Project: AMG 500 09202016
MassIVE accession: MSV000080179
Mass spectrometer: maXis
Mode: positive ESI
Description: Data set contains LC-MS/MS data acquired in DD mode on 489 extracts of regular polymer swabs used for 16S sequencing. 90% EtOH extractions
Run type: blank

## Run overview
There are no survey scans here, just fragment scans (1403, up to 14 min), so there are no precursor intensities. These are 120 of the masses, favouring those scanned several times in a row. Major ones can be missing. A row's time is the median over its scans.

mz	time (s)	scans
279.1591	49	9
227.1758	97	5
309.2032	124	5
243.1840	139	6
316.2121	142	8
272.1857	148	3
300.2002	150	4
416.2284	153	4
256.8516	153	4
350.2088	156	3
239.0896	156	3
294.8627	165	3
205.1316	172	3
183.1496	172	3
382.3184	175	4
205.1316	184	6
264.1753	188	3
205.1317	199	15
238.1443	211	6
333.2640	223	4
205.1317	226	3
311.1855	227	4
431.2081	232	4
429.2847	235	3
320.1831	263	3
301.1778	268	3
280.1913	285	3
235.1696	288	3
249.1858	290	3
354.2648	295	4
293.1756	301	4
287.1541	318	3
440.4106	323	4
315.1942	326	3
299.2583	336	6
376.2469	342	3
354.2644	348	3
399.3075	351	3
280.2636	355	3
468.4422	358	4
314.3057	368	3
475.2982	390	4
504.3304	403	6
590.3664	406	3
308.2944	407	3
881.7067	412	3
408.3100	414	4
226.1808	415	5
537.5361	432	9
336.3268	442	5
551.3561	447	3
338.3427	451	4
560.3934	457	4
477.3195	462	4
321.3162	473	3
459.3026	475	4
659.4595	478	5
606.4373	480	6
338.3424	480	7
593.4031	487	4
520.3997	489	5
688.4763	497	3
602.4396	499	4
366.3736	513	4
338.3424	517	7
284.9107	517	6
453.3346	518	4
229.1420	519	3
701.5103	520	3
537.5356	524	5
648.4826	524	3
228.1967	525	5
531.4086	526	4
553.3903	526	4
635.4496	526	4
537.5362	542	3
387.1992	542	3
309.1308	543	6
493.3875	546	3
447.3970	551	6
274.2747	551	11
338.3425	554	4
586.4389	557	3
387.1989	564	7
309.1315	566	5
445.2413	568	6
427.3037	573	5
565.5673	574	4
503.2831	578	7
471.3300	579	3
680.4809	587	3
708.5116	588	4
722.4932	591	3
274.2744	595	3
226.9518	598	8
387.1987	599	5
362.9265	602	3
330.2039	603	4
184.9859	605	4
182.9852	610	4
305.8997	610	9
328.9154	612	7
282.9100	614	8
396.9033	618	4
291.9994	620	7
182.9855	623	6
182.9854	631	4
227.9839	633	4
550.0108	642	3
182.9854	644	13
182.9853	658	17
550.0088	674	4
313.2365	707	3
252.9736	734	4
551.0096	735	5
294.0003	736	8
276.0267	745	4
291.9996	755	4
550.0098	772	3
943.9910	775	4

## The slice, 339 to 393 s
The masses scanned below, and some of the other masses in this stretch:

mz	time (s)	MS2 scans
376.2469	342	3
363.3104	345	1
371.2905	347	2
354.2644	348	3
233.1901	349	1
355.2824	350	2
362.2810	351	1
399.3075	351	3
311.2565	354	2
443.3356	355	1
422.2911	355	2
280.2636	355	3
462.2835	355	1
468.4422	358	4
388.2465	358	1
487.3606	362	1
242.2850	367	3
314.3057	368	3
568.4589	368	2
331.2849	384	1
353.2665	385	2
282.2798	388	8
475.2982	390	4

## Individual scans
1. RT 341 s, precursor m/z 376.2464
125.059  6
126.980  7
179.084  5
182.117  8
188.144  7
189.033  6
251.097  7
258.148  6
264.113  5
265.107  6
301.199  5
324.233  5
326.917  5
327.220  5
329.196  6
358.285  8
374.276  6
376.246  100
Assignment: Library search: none. No confident formula.

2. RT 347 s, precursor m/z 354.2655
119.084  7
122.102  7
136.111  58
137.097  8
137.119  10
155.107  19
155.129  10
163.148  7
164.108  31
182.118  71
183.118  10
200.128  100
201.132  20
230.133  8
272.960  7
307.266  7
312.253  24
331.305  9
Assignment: Ion C20H36NO4+, likely [M+H]+ of C20H35NO4; structure open. A better scan would help confirm this.
Assigned peaks:
  312.253: C18H34NO3+ loss of C2H2O
  200.128: C10H18NO3+
  182.118: C10H16NO2+
  164.108: C10H14NO+
  163.148: C12H19+
  155.107: C9H15O2+
  136.111: C9H14N+
  119.084: C9H11+

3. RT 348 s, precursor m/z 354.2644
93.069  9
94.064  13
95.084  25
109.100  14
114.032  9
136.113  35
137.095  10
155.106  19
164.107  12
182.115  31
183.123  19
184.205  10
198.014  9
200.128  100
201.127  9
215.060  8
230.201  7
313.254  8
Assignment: Ion C20H36NO4+, likely [M+H]+ of C20H35NO4; structure open. A better scan would help confirm this.
Assigned peaks:
  200.128: C10H18NO3+
  184.205: C12H26N+
  164.107: C10H14NO+
  155.106: C9H15O2+
  109.100: C8H13+
  94.064: C6H8N+
  93.069: C7H9+

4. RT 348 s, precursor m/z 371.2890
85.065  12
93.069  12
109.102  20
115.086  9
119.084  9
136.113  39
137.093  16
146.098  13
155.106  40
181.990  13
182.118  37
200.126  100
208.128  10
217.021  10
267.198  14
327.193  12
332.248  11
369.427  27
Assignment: Best ion formula, uncertain: C20H39N2O4+. Another ion of the same compound would help confirm this.

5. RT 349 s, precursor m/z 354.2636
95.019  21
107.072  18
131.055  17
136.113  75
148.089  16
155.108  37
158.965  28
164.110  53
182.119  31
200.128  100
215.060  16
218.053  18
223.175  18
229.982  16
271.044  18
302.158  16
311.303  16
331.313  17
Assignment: Ion C20H36NO4+, likely [M+H]+ of C20H35NO4; structure open. Some main peaks are unassigned, so the spectrum may be mixed.

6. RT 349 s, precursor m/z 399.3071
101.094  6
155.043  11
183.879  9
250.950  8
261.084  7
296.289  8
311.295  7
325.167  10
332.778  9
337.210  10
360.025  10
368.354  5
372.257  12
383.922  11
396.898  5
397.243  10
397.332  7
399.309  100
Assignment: Best ion formula, uncertain: C21H44NaO5+. Another ion of the same compound would help confirm this.

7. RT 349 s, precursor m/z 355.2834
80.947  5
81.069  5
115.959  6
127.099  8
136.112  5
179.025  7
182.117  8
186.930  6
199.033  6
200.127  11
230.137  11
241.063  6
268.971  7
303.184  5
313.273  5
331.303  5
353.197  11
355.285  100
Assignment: The ion is C21H39O4+. A better scan would help confirm this.

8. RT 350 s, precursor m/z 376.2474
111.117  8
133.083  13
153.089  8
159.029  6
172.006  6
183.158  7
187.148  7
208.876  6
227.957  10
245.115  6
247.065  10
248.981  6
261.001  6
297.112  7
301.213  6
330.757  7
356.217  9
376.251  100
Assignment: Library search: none. No confident formula. Small ions: 111.117 C8H15+.

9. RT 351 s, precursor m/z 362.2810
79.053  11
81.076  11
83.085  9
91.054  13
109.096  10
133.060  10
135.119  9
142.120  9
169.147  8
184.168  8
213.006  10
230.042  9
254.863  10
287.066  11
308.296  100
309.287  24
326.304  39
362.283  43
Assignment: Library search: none. Ranked ion formulas (unconfirmed): C20H41ClNO2+ 0.08. Neutral losses: HCl to 326.304. Small ions: 91.054 C7H7+, 83.085 C6H11+.

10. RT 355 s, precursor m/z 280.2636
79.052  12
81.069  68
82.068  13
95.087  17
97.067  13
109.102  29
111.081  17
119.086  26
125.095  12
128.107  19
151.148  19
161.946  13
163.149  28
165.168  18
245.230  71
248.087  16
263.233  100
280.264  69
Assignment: The ion is C18H34NO+. A better scan would help confirm this.

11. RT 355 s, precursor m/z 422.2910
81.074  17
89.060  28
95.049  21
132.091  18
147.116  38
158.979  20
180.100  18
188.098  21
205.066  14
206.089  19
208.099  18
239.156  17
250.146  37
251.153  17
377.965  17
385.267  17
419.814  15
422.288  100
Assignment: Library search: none. No confident formula. Small ions: 147.116 C11H15+, 89.060 C4H9O2+. Often a marker: 89.060 (polyethylene glycol unit); isomers are possible.

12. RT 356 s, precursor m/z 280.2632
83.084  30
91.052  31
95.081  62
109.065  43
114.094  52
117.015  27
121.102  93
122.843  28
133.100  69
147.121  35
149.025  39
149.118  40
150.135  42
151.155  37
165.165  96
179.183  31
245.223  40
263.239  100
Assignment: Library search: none. No confident formula. Small ions: 121.102 C9H13+, 109.065 C7H9O+.

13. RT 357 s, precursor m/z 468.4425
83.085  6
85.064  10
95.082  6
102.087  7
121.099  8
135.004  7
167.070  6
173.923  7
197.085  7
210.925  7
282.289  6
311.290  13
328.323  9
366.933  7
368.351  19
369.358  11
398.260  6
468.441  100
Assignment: Best ion formula, uncertain: C29H58NO3+.

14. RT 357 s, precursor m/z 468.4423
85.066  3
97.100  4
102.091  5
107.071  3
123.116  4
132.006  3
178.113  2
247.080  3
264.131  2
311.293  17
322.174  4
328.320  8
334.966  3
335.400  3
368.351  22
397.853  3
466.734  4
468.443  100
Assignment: Best ion formula, uncertain: C29H58NO3+.
Chance of each structure for C29H57NO3 [M+H]+:
  CCCCCCCCCCCCCCCCCC(=O)OCCN1C(C)(C)CC(O)CC1(C)C (14%)
  not listed (86%)
Assigned peaks:
  468.443: C29H58NO3+ precursor
  368.351: C23H46NO2+
  328.320: C20H42NO2+
  311.293: C20H39O2+
  123.116: C9H15+
  107.071: C4H11O3+
  102.091: C5H12NO+
  97.100: C7H13+

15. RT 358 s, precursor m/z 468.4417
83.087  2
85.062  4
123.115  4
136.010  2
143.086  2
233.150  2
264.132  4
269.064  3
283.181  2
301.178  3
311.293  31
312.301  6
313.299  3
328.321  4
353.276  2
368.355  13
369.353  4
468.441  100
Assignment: Best ion formula, uncertain: C29H58NO3+.
Chance of each structure for C29H57NO3 [M+H]+:
  CCCCCCCCCCCCCCCCCC(=O)OCCN1C(C)(C)CC(O)CC1(C)C (15%)
  not listed (85%)
Assigned peaks:
  468.441: C29H58NO3+ precursor
  369.353: C27H45+
  328.321: C20H42NO2+
  311.293: C20H39O2+
  143.086: C11H11+

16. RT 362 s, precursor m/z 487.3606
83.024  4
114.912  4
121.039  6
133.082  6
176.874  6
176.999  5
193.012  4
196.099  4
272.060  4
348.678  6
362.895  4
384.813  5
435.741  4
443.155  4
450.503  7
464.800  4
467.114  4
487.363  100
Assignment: The ion is C25H52NaO7+. Another ion of the same compound would help confirm this.

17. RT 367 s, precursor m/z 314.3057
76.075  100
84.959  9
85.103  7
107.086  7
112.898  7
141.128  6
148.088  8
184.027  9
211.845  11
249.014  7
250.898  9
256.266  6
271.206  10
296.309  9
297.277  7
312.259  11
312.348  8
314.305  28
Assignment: Likely Heptadecanoyl Ethanolamide, CCCCCCCCCCCCCCCCC(=O)NCCO or a close isomer (C19H39NO2, [M+H]+).
Assigned peaks:
  314.305: C19H40NO2+ precursor
  297.277: C19H37O2+ loss of NH3
  141.128: C9H17O+
  107.086: C8H11+
  76.075: C3H10NO+

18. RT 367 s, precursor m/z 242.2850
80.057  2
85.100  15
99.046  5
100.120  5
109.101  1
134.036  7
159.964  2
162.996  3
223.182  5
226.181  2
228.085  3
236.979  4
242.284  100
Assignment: The ion is C16H36N+.

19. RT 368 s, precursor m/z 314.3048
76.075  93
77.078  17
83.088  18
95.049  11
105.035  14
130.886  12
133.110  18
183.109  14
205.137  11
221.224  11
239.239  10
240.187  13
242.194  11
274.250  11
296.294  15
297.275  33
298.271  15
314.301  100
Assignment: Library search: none. No confident formula. Neutral losses: H2O to 296.294. Small ions: 76.075 C3H10NO+.

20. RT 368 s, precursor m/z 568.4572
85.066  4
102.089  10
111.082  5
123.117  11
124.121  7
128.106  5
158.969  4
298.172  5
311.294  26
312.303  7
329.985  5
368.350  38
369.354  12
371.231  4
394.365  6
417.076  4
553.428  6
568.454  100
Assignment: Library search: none. No confident formula. Small ions: 123.117 C9H15+.

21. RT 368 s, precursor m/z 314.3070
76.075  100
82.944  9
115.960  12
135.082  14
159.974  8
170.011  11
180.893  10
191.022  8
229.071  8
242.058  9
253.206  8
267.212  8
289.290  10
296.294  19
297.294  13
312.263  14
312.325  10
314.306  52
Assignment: Best ion formula, uncertain: C19H40NO2+.
Chance of each structure for C19H39NO2 [M+H]+:
  R-Palmitoyl-(2-methyl) Ethanolamide, CCCCCCCCCCCCCCCC(=O)NCC(C)O (18%)
  not listed (82%)
Assigned peaks:
  314.306: C19H40NO2+ precursor
  296.294: C19H38NO+ loss of H2O
  76.075: C3H10NO+

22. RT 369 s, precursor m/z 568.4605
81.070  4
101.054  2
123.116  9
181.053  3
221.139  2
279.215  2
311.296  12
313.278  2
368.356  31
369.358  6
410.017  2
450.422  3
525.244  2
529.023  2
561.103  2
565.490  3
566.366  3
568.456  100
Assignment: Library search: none. No confident formula. Small ions: 123.116 C9H15+, 81.070 C6H9+.

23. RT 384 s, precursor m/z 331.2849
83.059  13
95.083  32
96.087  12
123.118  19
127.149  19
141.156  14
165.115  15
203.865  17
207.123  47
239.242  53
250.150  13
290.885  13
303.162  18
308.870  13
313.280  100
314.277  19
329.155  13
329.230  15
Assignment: The ion is C19H39O4+. Some main peaks are unassigned, so the spectrum may be mixed.

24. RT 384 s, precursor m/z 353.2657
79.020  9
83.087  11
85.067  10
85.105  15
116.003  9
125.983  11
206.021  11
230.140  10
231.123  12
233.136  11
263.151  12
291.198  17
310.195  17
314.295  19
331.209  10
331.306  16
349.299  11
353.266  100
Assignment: The ion is C19H38NaO4+. Another ion of the same compound would help confirm this. Some main peaks are unassigned, so the spectrum may be mixed.

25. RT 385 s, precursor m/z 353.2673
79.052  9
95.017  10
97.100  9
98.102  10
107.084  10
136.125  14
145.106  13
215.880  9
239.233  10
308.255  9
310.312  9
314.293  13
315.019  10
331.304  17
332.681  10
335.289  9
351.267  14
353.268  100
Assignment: The ion is C19H38NaO4+. Another ion of the same compound would help confirm this.

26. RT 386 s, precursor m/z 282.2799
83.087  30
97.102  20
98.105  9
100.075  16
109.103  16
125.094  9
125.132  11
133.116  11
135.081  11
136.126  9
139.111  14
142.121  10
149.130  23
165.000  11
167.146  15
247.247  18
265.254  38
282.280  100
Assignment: The ion is C18H36NO+.

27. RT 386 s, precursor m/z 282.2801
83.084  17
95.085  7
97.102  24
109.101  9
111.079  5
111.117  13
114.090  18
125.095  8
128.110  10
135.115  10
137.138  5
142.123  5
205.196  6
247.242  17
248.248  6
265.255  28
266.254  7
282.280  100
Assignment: The ion is C18H36NO+.

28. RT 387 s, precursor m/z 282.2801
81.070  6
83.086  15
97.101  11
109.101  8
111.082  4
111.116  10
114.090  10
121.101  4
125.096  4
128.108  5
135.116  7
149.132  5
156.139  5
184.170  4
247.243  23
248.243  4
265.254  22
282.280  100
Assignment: Tentatively the lipid FA 18:1 amide (C18H35NO, [M+H]+).
Assigned peaks:
  282.280: C18H36NO+ precursor
  265.254: C18H33O+ loss of NH3
  247.243: C18H31+ loss of H2O + NH3
  184.170: C11H22NO+ loss of C7H14
  156.139: C9H18NO+
  149.132: C11H17+
  135.116: C10H15+
  128.108: C7H14NO+
  125.096: C8H13O+
  121.101: C9H13+
  114.090: C6H12NO+
  111.116: C8H15+
  109.101: C8H13+
  97.101: C7H13+
  83.086: C6H11+
  81.070: C6H9+

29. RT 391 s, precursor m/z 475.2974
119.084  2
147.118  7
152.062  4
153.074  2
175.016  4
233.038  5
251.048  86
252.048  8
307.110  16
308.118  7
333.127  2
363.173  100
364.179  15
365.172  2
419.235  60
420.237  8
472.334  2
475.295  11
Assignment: Ion C28H44O4P+, likely [M+H]+ of C28H43O4P; structure open. Likely class: Organic phosphoric acids and derivatives.
Assigned peaks:
  475.295: C28H44O4P+ precursor
  419.235: C24H36O4P+ loss of C4H8
  364.179: C20H29O4P+•
  363.173: C20H28O4P+
  307.110: C16H20O4P+

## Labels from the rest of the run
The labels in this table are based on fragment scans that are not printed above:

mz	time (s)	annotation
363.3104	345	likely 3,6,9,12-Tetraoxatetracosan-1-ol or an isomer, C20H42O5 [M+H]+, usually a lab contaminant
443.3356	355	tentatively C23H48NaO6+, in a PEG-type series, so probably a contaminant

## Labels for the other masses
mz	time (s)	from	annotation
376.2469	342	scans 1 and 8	no label
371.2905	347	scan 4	tentatively C20H39N2O4+
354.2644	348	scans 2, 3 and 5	probably C20H35NO4 [M+H]+
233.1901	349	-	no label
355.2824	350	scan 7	probably C21H39O4+, in a PEG-type series, so probably a contaminant
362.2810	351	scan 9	no label
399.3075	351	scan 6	tentatively C21H44NaO5+, in a PEG-type series, so probably a contaminant
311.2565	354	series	likely an ethoxylated polymer, in a series 44.026 Da apart in neutral mass
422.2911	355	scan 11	no label
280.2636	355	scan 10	probably C18H34NO+
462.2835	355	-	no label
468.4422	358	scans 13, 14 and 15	tentatively C29H58NO3+
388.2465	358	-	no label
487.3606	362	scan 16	probably C25H52NaO7+, in a PEG-type series, so probably a contaminant
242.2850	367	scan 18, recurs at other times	probably C16H36N+ (perhaps background, or a peak's tail)
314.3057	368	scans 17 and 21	likely Heptadecanoyl Ethanolamide or an isomer, C19H39NO2 [M+H]+
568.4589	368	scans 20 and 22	no label
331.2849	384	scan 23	probably C19H39O4+ (the spectrum may be mixed)
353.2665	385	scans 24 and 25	probably C19H38NaO4+ (the spectrum may be mixed)
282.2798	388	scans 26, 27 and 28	tentatively FA 18:1 amide, C18H35NO [M+H]+, usually a lab contaminant
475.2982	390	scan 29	probably C28H43O4P [M+H]+